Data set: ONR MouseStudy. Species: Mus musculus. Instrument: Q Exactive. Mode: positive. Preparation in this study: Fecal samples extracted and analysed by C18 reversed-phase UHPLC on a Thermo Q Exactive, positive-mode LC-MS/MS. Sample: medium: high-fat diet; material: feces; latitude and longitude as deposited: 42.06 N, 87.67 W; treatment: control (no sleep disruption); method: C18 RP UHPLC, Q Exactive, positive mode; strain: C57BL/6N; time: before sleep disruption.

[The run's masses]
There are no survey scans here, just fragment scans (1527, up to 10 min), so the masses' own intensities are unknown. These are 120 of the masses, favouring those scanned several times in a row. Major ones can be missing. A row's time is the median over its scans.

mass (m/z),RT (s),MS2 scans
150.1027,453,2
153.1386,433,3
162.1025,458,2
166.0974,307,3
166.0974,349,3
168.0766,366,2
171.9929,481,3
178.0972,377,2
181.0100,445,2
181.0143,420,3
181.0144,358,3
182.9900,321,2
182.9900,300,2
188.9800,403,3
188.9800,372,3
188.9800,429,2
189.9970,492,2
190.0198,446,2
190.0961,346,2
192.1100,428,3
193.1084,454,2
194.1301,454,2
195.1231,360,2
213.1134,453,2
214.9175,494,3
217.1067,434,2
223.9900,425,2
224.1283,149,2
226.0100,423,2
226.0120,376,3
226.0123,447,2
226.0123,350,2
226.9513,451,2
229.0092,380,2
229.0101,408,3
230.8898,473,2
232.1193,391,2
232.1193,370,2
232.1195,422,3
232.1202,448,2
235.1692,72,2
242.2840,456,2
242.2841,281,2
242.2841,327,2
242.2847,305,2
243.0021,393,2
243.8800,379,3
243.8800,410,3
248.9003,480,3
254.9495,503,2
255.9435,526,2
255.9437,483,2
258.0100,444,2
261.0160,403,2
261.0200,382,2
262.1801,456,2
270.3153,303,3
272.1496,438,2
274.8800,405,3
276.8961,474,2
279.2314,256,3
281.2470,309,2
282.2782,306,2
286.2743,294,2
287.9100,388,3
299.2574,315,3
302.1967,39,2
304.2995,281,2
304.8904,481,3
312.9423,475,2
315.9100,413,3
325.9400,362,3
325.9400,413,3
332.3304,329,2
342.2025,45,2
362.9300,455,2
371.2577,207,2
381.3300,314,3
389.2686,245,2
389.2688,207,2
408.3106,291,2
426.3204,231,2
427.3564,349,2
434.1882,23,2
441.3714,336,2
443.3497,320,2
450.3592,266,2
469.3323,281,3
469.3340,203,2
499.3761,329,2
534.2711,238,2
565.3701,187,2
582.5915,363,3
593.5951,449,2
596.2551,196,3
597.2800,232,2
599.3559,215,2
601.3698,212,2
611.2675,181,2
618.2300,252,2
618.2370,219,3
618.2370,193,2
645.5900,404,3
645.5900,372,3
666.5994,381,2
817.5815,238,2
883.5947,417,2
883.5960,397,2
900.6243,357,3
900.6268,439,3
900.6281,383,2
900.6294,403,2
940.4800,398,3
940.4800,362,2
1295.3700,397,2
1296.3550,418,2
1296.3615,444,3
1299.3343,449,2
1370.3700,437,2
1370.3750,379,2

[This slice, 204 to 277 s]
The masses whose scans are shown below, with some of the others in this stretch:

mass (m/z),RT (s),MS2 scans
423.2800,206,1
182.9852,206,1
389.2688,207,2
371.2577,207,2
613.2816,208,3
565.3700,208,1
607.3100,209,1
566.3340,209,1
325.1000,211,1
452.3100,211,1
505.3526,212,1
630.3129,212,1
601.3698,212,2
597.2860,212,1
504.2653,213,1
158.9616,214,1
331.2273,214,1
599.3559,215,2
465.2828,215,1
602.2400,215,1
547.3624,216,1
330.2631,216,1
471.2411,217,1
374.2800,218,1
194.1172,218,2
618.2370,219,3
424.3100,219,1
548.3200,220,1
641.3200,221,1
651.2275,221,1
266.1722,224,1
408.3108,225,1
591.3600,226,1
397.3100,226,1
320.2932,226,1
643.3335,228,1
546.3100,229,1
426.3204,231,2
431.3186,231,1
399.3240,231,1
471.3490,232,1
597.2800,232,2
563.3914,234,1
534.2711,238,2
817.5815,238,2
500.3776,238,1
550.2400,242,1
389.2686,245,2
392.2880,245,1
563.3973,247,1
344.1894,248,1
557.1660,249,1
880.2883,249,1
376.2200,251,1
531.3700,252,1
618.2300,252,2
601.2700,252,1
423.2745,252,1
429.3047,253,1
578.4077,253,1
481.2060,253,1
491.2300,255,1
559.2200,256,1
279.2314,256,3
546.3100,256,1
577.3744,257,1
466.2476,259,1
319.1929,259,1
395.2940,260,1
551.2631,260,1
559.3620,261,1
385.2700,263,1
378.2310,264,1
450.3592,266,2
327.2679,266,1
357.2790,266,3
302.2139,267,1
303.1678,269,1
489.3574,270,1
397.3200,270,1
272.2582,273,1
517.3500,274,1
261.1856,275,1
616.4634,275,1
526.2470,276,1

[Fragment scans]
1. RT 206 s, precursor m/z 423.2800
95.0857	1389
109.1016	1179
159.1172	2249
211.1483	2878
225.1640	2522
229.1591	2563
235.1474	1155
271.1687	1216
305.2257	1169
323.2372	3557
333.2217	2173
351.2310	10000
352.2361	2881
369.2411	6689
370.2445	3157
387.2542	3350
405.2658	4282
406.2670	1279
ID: By mass alone: 159.1172 C12H15+, 109.1016 C8H13+, 95.0857 C7H11+.

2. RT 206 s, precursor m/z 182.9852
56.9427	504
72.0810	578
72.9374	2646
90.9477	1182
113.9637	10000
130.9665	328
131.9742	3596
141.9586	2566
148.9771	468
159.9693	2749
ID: Likely inorganic or metal-containing ion.

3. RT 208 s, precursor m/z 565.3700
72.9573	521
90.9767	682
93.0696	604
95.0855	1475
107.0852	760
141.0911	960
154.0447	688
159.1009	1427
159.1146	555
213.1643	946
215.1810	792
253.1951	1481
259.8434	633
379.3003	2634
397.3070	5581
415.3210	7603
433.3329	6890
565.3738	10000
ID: Ion formula probably C30H54NaO8+. This ion alone may not settle the call.
Peak assignments:
- m/z 565.3738 C30H54NaO8+ precursor
- m/z 433.3329 C27H45O4+
- m/z 397.3070 C25H42NaO2+
- m/z 379.3003 C27H39O+
- m/z 253.1951 C19H25+
- m/z 215.1810 C16H23+
- m/z 213.1643 C16H21+
- m/z 159.1009 C8H15O3+
- m/z 141.0911 C8H13O2+
- m/z 107.0852 C8H11+
- m/z 95.0855 C7H11+
- m/z 93.0696 C7H9+

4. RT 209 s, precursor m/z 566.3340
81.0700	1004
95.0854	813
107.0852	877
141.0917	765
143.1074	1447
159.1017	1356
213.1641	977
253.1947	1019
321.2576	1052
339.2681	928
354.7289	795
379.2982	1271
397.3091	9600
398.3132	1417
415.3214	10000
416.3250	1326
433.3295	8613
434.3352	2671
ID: Tentatively 5beta-scymnol sulfate, CC(CCC(O)C(CO)COS(=O)(=O)O)C1CCC2C3C(O)CC4CC(O)CCC4(C)C3CC(O)C12C or a related isomer (C27H48O9S, [M+NH4]+).

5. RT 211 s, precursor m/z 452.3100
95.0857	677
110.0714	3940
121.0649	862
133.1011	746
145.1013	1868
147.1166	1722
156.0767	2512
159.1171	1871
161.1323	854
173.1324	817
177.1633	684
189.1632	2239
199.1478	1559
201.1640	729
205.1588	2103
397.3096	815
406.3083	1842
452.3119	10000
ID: C24H42N3O5+; most likely C24H41N3O5 as [M+H]+. No structure assigned. A better scan would help confirm this.
Peak assignments:
- m/z 452.3119 C24H42N3O5+ precursor
- m/z 406.3083 C23H40N3O3+ loss of CH2O2
- m/z 205.1588 C14H21O+
- m/z 201.1640 C15H21+
- m/z 199.1478 C15H19+
- m/z 189.1632 C14H21+
- m/z 177.1633 C13H21+
- m/z 173.1324 C13H17+
- m/z 161.1323 C12H17+
- m/z 159.1171 C12H15+
- m/z 156.0767 C6H10N3O2+
- m/z 147.1166 C11H15+
- m/z 145.1013 C11H13+
- m/z 133.1011 C10H13+
- m/z 121.0649 C8H9O+
- m/z 110.0714 C5H8N3+
- m/z 95.0857 C7H11+

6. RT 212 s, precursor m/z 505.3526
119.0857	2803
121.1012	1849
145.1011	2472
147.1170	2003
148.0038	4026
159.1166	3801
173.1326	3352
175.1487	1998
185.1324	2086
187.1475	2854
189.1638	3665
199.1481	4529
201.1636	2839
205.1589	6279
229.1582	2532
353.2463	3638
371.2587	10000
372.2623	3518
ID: By mass alone: 173.1326 C13H17+, 159.1166 C12H15+, 147.1170 C11H15+, 145.1011 C11H13+, 121.1012 C9H13+, 119.0857 C9H11+.

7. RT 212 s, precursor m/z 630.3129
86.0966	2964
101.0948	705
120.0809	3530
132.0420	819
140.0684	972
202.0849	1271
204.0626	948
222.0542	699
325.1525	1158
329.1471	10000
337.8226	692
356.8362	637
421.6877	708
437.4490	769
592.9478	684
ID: By mass alone: 120.0809 C8H10N+, 86.0966 C5H12N+.

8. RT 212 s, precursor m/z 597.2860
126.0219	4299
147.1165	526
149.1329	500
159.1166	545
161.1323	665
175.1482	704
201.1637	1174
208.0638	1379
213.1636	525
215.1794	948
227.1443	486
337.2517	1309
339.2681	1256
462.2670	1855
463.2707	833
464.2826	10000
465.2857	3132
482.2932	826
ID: Tentatively Taurochenodeoxycholic acid 3-sulfate, CC(CCC(=O)NCCS(=O)(=O)O)C1CCC2C3C(O)CC4CC(OS(=O)(=O)O)CCC4(C)C3CCC12C or a related isomer (C26H45NO9S2, [M+NH4]+).
Peak assignments:
- m/z 464.2826 C22H42NO9+
- m/z 462.2670 C22H40NO9+
- m/z 339.2681 C24H35O+
- m/z 227.1443 C16H19O+
- m/z 215.1794 C16H23+
- m/z 213.1636 C16H21+
- m/z 208.0638 C7H14NO4S+
- m/z 201.1637 C15H21+
- m/z 175.1482 C13H19+
- m/z 161.1323 C12H17+
- m/z 159.1166 C12H15+
- m/z 149.1329 C11H17+
- m/z 147.1165 C11H15+
- m/z 126.0219 C2H8NO3S+
Chance of each structure for C26H45NO9S2 [M+NH4]+:
- Taurochenodeoxycholic acid 3-sulfate, CC(CCC(=O)NCCS(=O)(=O)O)C1CCC2C3C(O)CC4CC(OS(=O)(=O)O)CCC4(C)C3CCC12C, p=18%
- Taurochenodeoxycholic acid 7-sulfate, CC(CCC(=O)NCCS(=O)(=O)O)C1CCC2C3C(OS(=O)(=O)O)CC4CC(O)CCC4(C)C3CCC12C, p=4%
- not listed, p=78%

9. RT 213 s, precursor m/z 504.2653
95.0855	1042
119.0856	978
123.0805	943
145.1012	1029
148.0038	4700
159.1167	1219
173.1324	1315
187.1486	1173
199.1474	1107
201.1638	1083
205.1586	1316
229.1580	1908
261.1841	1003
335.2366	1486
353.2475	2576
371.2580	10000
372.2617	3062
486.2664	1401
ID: Ion formula C24H42NO8S+; adduct and structure open. A better scan would help confirm this.

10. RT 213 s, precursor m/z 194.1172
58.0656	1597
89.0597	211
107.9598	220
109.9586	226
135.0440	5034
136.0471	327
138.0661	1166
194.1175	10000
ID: C11H16NO2+; most likely C11H16NO2 as [M]+. No structure assigned.
Peak assignments:
- m/z 194.1175 C11H16NO2+ precursor
- m/z 135.0440 C8H7O2+ loss of C3H9N
- m/z 58.0656 C3H8N+
Chance of each structure for C11H16NO2 [M]+:
- (4-carboxyphenyl)methyl-trimethylazanium, C[N+](C)(C)Cc1ccc(C(=O)O)cc1, p=55%
- (3-carboxyphenyl)methyl-trimethylazanium, C[N+](C)(C)Cc1cccc(C(=O)O)c1, p=6%
- not listed, p=39%

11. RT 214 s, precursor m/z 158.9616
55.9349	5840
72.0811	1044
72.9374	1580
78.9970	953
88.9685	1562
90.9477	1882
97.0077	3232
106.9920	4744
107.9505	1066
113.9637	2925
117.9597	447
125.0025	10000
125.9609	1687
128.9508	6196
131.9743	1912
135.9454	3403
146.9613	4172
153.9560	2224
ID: Likely salt cluster ion.

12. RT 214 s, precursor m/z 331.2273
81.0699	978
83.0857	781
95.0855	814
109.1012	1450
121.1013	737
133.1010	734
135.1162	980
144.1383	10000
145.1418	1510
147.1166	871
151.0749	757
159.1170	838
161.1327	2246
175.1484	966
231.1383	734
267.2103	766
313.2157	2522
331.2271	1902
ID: C21H31O3+; most likely C21H30O3 as [M+H]+. No structure assigned. Some main peaks are unassigned, so the spectrum may be mixed.

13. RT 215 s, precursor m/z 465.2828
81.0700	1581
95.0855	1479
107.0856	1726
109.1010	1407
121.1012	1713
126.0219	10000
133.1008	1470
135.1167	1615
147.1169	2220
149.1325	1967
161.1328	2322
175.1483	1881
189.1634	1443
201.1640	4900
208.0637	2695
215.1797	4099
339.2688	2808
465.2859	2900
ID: By mass alone: 161.1328 C12H17+, 149.1325 C11H17+, 147.1169 C11H15+, 135.1167 C10H15+, 133.1008 C10H13+, 121.1012 C9H13+, 109.1010 C8H13+, 107.0856 C8H11+, 95.0855 C7H11+, 81.0700 C6H9+.

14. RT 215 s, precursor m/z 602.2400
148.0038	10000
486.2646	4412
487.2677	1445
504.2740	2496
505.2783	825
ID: Appears at about the same time as scan 8, and the two masses fit one molecule, C26H45NO9S2, as [M+NH4]+ there and [M+Na]+ here. Going by this scan only: taurodeoxycholic acid 3-sulfate, CC(CCC(=O)NCCS(=O)(=O)O)C1CCC2C3CCC4CC(OS(=O)(=O)O)CCC4(C)C3CC(O)C12C or a close isomer (C26H45NO9S2, [M+Na]+). Likely class: Steroids and steroid derivatives.
Peak assignments:
- m/z 504.2740 C26H43NNaO5S+ loss of H2O4S
Chance of each structure for C26H45NO9S2 [M+Na]+:
- taurodeoxycholic acid 3-sulfate, CC(CCC(=O)NCCS(=O)(=O)O)C1CCC2C3CCC4CC(OS(=O)(=O)O)CCC4(C)C3CC(O)C12C, p=35%
- Taurochenodeoxycholic acid 3-sulfate, CC(CCC(=O)NCCS(=O)(=O)O)C1CCC2C3C(O)CC4CC(OS(=O)(=O)O)CCC4(C)C3CCC12C, p=8%
- Taurochenodeoxycholic acid 7-sulfate, CC(CCC(=O)NCCS(=O)(=O)O)C1CCC2C3C(OS(=O)(=O)O)CC4CC(O)CCC4(C)C3CCC12C, p=5%
- not listed, p=52%

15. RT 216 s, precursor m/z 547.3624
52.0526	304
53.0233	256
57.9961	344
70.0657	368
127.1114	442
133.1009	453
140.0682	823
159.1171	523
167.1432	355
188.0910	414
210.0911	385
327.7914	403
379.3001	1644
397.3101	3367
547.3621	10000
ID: By mass alone: 159.1171 C12H15+, 133.1009 C10H13+, 70.0657 C4H8N+.

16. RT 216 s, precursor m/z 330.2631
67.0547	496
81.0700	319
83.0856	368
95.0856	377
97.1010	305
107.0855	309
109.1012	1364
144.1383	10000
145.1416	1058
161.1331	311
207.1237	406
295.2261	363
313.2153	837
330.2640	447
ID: C18H36NO4+; most likely C18H35NO4 as [M+H]+. No structure assigned.
Peak assignments:
- m/z 330.2640 C18H36NO4+ precursor
- m/z 144.1383 C8H18NO+
- m/z 109.1012 C8H13+
- m/z 67.0547 C5H7+

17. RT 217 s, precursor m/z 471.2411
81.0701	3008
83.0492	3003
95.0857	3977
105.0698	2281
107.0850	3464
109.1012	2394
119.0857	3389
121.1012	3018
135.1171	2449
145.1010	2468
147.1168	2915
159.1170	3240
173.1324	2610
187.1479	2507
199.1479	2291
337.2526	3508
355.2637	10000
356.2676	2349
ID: Ion formula probably C24H39O7S+. Likely class: Steroids and steroid derivatives.
Peak assignments:
- m/z 199.1479 C15H19+
- m/z 187.1479 C14H19+
- m/z 173.1324 C13H17+
- m/z 159.1170 C12H15+
- m/z 147.1168 C11H15+
- m/z 145.1010 C11H13+
- m/z 135.1171 C10H15+
- m/z 121.1012 C9H13+
- m/z 119.0857 C9H11+
- m/z 109.1012 C8H13+
- m/z 107.0850 C8H11+
- m/z 105.0698 C8H9+
- m/z 95.0857 C7H11+
- m/z 83.0492 C5H7O+
- m/z 81.0701 C6H9+

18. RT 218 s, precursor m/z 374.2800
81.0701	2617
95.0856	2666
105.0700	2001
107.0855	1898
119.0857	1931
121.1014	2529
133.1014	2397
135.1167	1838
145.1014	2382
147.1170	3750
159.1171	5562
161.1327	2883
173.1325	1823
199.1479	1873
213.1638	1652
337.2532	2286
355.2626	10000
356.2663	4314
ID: By mass alone: 173.1325 C13H17+, 161.1327 C12H17+, 159.1171 C12H15+, 147.1170 C11H15+, 145.1014 C11H13+, 135.1167 C10H15+, 133.1014 C10H13+, 121.1014 C9H13+, 119.0857 C9H11+, 107.0855 C8H11+, 105.0700 C8H9+, 95.0856 C7H11+, 81.0701 C6H9+.

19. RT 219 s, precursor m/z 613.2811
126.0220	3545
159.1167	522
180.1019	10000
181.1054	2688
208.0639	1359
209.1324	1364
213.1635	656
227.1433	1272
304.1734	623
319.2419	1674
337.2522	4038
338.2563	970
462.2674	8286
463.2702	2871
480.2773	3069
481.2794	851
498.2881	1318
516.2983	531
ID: Tentatively 3-Sulfocholyltaurine, CC(CCC(=O)NCCS(=O)(=O)O)C1CCC2C3C(O)CC4CC(OS(=O)(=O)O)CCC4(C)C3CC(O)C12C or a related isomer (C26H45NO10S2, [M+NH4]+).
Peak assignments:
- m/z 516.2983 C26H46NO7S+ loss of H3NO3S
- m/z 480.2773 C22H42NO10+
- m/z 462.2674 C22H40NO9+
- m/z 304.1734 C18H26NOS+
- m/z 227.1433 C16H19O+
- m/z 213.1635 C16H21+
- m/z 208.0639 C7H14NO4S+
- m/z 180.1019 C10H14NO2+
- m/z 159.1167 C12H15+
- m/z 126.0220 C2H8NO3S+
Chance of each structure for C26H45NO10S2 [M+NH4]+:
- 3-Sulfocholyltaurine, CC(CCC(=O)NCCS(=O)(=O)O)C1CCC2C3C(O)CC4CC(OS(=O)(=O)O)CCC4(C)C3CC(O)C12C, p=13%
- CC(CCC(=O)NCCS(=O)(=O)O)C1CCC2C3C(OS(=O)(=O)O)CC4CC(O)CCC4(C)C3CC(O)C12C, p=6%
- CC(CCC(=O)NCCS(=O)(=O)O)C1CCC2C3C(OS(=O)(=O)O)C(O)C4CC(O)CCC4(C)C3CCC12C, p=4%
- not listed, p=77%

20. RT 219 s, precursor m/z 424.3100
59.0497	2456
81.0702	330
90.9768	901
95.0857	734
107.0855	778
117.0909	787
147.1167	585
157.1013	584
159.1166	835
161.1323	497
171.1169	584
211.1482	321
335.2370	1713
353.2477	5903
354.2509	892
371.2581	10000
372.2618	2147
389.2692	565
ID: By mass alone: 171.1169 C13H15+, 159.1166 C12H15+, 157.1013 C12H13+, 147.1167 C11H15+, 107.0855 C8H11+, 95.0857 C7H11+, 59.0497 C3H7O+.

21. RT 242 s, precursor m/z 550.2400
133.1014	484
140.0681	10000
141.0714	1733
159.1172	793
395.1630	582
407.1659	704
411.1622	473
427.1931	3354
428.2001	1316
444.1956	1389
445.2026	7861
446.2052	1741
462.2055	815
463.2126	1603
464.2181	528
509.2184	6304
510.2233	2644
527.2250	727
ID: By mass alone: 159.1172 C12H15+. Ranked ion formulas (unconfirmed): C29H37NNaO8+, score 0.09.

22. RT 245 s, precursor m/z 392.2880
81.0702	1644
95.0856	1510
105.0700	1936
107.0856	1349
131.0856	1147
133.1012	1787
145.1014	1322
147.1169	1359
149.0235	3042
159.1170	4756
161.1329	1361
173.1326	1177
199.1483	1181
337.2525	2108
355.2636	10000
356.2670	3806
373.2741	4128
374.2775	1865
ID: C24H39O4+; most likely C24H38O4 as [M+H]+. No structure assigned. Likely class: Steroids and steroid derivatives. The selected precursor is its M+1 isotope peak.

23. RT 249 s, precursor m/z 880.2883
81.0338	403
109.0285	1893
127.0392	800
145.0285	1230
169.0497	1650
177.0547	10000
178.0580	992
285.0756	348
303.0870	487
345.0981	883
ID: Tentatively COc1cc(C=CC(=O)OCC2OC(COC(C)=O)(OC3OC(COC(C)=O)C(O)C(OC(C)=O)C3OC(C)=O)C(OC(=O)C=Cc3ccc(O)c(OC)c3)C2O)ccc1O or a related isomer (C40H46O21, [M+NH4]+). Likely class: Carboxylic acids and derivatives.
Peak assignments:
- m/z 345.0981 C18H17O7+
- m/z 303.0870 C16H15O6+
- m/z 177.0547 C10H9O3+
- m/z 169.0497 C8H9O4+
- m/z 145.0285 C9H5O2+
- m/z 127.0392 C6H7O3+
- m/z 109.0285 C6H5O2+
- m/z 81.0338 C5H5O+

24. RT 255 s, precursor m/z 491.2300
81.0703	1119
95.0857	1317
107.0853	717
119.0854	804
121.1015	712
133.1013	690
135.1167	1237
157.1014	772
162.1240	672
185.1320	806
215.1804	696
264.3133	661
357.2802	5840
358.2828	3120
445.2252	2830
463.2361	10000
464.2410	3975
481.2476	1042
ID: Neutral losses: CO to 463.2361, CH2O2 to 445.2252. By mass alone: 157.1014 C12H13+, 135.1167 C10H15+, 133.1013 C10H13+, 121.1015 C9H13+, 119.0854 C9H11+, 107.0853 C8H11+, 95.0857 C7H11+, 81.0703 C6H9+.

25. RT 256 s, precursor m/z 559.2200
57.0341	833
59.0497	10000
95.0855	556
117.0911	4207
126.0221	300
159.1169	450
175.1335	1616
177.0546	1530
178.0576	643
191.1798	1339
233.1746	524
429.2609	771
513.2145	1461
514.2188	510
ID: Neutral losses: CH2O2 to 513.2145. By mass alone: 95.0855 C7H11+, 59.0497 C3H7O+, 57.0341 C3H5O+. Ranked ion formulas (unconfirmed): C35H31N2O5+, score 0.09.

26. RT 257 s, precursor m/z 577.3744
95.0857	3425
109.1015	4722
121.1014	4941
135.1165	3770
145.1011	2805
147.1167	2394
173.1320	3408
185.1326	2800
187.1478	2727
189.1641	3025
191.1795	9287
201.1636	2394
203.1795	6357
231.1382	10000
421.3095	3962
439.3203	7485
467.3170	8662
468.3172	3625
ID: C33H53O8+; most likely C33H52O8 as [M+H]+. No structure assigned. Likely class: Prenol lipids. A better scan would help confirm this.
Peak assignments:
- m/z 467.3170 C30H43O4+
- m/z 439.3203 C29H43O3+
- m/z 231.1382 C15H19O2+
- m/z 203.1795 C15H23+
- m/z 201.1636 C15H21+
- m/z 191.1795 C14H23+
- m/z 189.1641 C14H21+
- m/z 187.1478 C14H19+
- m/z 185.1326 C14H17+
- m/z 173.1320 C13H17+
- m/z 147.1167 C11H15+
- m/z 145.1011 C11H13+
- m/z 135.1165 C10H15+
- m/z 121.1014 C9H13+
- m/z 109.1015 C8H13+
- m/z 95.0857 C7H11+

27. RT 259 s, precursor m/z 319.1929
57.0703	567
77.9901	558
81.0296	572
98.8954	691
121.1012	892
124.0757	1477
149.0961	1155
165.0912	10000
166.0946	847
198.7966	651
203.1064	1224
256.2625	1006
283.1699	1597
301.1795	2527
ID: C19H27O4+; most likely C19H26O4 as [M+H]+. No structure assigned.
Peak assignments:
- m/z 301.1795 C19H25O3+ loss of H2O
- m/z 283.1699 C19H23O2+ loss of 2 H2O
- m/z 203.1064 C13H15O2+
- m/z 165.0912 C10H13O2+
- m/z 149.0961 C10H13O+
- m/z 121.1012 C9H13+
- m/z 57.0703 C4H9+

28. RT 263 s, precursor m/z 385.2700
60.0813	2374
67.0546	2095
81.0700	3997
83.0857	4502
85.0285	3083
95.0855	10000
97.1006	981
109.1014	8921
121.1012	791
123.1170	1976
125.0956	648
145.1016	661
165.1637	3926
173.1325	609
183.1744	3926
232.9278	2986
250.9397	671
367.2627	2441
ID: Ion formula probably C25H37O3+.
Peak assignments:
- m/z 367.2627 C25H35O2+ loss of H2O
- m/z 183.1744 C12H23O+
- m/z 173.1325 C13H17+
- m/z 165.1637 C12H21+
- m/z 145.1016 C11H13+
- m/z 125.0956 C8H13O+
- m/z 123.1170 C9H15+
- m/z 121.1012 C9H13+
- m/z 109.1014 C8H13+
- m/z 97.1006 C7H13+
- m/z 95.0855 C7H11+
- m/z 85.0285 C4H5O2+
- m/z 83.0857 C6H11+
- m/z 81.0700 C6H9+
- m/z 67.0546 C5H7+

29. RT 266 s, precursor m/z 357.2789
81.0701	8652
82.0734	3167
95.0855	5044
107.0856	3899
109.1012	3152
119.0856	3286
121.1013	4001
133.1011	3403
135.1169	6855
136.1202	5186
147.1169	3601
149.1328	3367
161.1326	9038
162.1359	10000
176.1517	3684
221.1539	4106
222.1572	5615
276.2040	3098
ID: Ion formula C24H37O2+; adduct and structure open.
Peak assignments:
- m/z 221.1539 C14H21O2+
- m/z 161.1326 C12H17+
- m/z 149.1328 C11H17+
- m/z 147.1169 C11H15+
- m/z 135.1169 C10H15+
- m/z 133.1011 C10H13+
- m/z 121.1013 C9H13+
- m/z 119.0856 C9H11+
- m/z 109.1012 C8H13+
- m/z 107.0856 C8H11+
- m/z 95.0855 C7H11+
- m/z 81.0701 C6H9+

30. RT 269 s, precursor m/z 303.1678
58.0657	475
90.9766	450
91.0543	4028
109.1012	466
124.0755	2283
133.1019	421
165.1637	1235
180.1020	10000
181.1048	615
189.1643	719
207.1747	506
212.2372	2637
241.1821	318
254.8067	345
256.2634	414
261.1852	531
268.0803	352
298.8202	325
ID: Ion formula probably C17H23N2O3+. The call may need more than this one scan.
Peak assignments:
- m/z 207.1747 C14H23O+ loss of C3N2O2
- m/z 189.1643 C14H21+
- m/z 180.1020 C10H14NO2+
- m/z 133.1019 C10H13+
- m/z 124.0755 C7H10NO+
- m/z 109.1012 C8H13+
- m/z 91.0543 C7H7+
- m/z 58.0657 C3H8N+

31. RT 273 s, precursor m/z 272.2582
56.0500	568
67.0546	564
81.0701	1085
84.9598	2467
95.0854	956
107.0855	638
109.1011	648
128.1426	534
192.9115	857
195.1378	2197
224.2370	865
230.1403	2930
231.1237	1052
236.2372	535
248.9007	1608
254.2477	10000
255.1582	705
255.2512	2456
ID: C16H34NO2+; most likely C16H33NO2 as [M+H]+. No structure assigned.

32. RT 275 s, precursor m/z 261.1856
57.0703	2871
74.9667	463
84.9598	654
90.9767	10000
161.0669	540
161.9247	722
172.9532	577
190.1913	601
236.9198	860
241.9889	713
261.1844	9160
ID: Ion formula probably C17H25O2+. The call may need more than this one scan.

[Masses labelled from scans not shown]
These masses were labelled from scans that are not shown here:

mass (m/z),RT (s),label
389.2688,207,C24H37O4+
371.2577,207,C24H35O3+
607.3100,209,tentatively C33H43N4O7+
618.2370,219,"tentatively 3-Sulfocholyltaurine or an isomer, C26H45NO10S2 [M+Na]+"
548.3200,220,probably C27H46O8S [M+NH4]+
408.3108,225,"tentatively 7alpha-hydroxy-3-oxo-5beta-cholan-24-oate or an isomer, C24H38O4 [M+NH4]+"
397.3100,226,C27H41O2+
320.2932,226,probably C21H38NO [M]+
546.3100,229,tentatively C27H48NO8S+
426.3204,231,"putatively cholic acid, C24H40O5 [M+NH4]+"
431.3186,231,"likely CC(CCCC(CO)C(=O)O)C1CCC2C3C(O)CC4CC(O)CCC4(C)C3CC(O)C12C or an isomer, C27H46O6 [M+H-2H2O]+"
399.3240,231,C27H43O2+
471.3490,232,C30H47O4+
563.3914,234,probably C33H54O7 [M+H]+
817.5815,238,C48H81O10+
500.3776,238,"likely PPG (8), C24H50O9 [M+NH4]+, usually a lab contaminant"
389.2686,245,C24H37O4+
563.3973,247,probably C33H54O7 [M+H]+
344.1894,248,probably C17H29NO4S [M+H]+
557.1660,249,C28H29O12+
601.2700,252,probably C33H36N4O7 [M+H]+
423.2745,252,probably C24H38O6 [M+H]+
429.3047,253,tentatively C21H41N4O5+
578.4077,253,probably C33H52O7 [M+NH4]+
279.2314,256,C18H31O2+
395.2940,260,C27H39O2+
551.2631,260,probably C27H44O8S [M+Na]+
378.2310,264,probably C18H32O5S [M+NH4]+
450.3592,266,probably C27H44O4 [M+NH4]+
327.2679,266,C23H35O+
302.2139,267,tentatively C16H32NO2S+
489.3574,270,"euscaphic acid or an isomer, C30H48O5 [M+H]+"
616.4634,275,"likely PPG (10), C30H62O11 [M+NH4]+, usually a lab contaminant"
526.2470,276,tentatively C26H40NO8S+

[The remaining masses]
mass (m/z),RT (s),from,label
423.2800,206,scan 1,unknown
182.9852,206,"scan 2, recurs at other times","probably an inorganic or metal-containing ion (perhaps background, or a peak's tail)"
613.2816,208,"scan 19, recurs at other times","tentatively 3-Sulfocholyltaurine or an isomer, C26H45NO10S2 [M+NH4]+ (perhaps background, or a peak's tail)"
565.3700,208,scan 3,tentatively C30H54NaO8+
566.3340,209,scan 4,"tentatively 5beta-scymnol sulfate or an isomer, C27H48O9S [M+NH4]+"
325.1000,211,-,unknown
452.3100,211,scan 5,probably C24H41N3O5 [M+H]+
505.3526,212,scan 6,unknown
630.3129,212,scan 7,unknown
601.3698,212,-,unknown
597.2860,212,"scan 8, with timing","tentatively Taurochenodeoxycholic acid 3-sulfate or an isomer, C26H45NO9S2 [M+NH4]+, though it may just be [M+NH4]+ of the molecule that gives 602.2400 (taurodeoxycholic acid 3-sulfate or an isomer)"
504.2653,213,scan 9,probably C24H42NO8S+
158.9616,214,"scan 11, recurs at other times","probably a salt cluster ion (perhaps background, or a peak's tail)"
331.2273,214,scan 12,probably C21H30O3 [M+H]+ (the spectrum may be mixed)
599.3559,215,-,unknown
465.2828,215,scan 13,unknown
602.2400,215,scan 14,"taurodeoxycholic acid 3-sulfate or an isomer, C26H45NO9S2 [M+Na]+"
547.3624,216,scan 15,unknown
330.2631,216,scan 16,probably C18H35NO4 [M+H]+
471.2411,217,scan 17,tentatively C24H39O7S+
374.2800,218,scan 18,unknown
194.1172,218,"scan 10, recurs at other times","probably C11H16NO2 [M]+ (perhaps background, or a peak's tail)"
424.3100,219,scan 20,unknown
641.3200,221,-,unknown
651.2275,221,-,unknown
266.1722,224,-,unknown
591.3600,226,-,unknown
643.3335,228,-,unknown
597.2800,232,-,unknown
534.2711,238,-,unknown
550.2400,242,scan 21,unknown
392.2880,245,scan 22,perhaps an isotope peak of C24H39O4+
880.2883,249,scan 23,"tentatively COc1cc(C=CC(=O)OCC2OC(COC(C)=O)(OC3OC(COC(C)=O)C(O)C(OC(C)=O)C3OC(C)=O)C(OC(=O)C=Cc3ccc(O)c(OC)c3)C2O)ccc1O or an isomer, C40H46O21 [M+NH4]+"
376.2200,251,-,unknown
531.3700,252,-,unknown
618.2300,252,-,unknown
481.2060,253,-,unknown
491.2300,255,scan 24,unknown
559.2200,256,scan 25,unknown
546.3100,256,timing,probably [M+NH4]+ of the molecule that gives 551.2631 (C27H44O8S)
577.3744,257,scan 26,probably C33H52O8 [M+H]+
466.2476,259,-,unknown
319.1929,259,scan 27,probably C19H26O4 [M+H]+
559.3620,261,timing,probably [M+H-H2O]+ of the molecule that gives 577.3744 (C33H52O8)
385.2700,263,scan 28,tentatively C25H37O3+
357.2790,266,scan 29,C24H37O2+
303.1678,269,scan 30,tentatively C17H23N2O3+
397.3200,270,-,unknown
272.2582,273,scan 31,probably C16H33NO2 [M+H]+
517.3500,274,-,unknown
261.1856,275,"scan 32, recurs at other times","tentatively C17H25O2+ (perhaps background, or a peak's tail)"

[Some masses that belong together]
- At 257 s, 2 masses probably come from one molecule, C33H52O8: 577.3744 [M+H]+ and 559.3620 [M+H-H2O]+.
- At 260 s, 2 masses probably come from one molecule, C27H44O8S: 551.2631 [M+Na]+ and 546.3100 [M+NH4]+.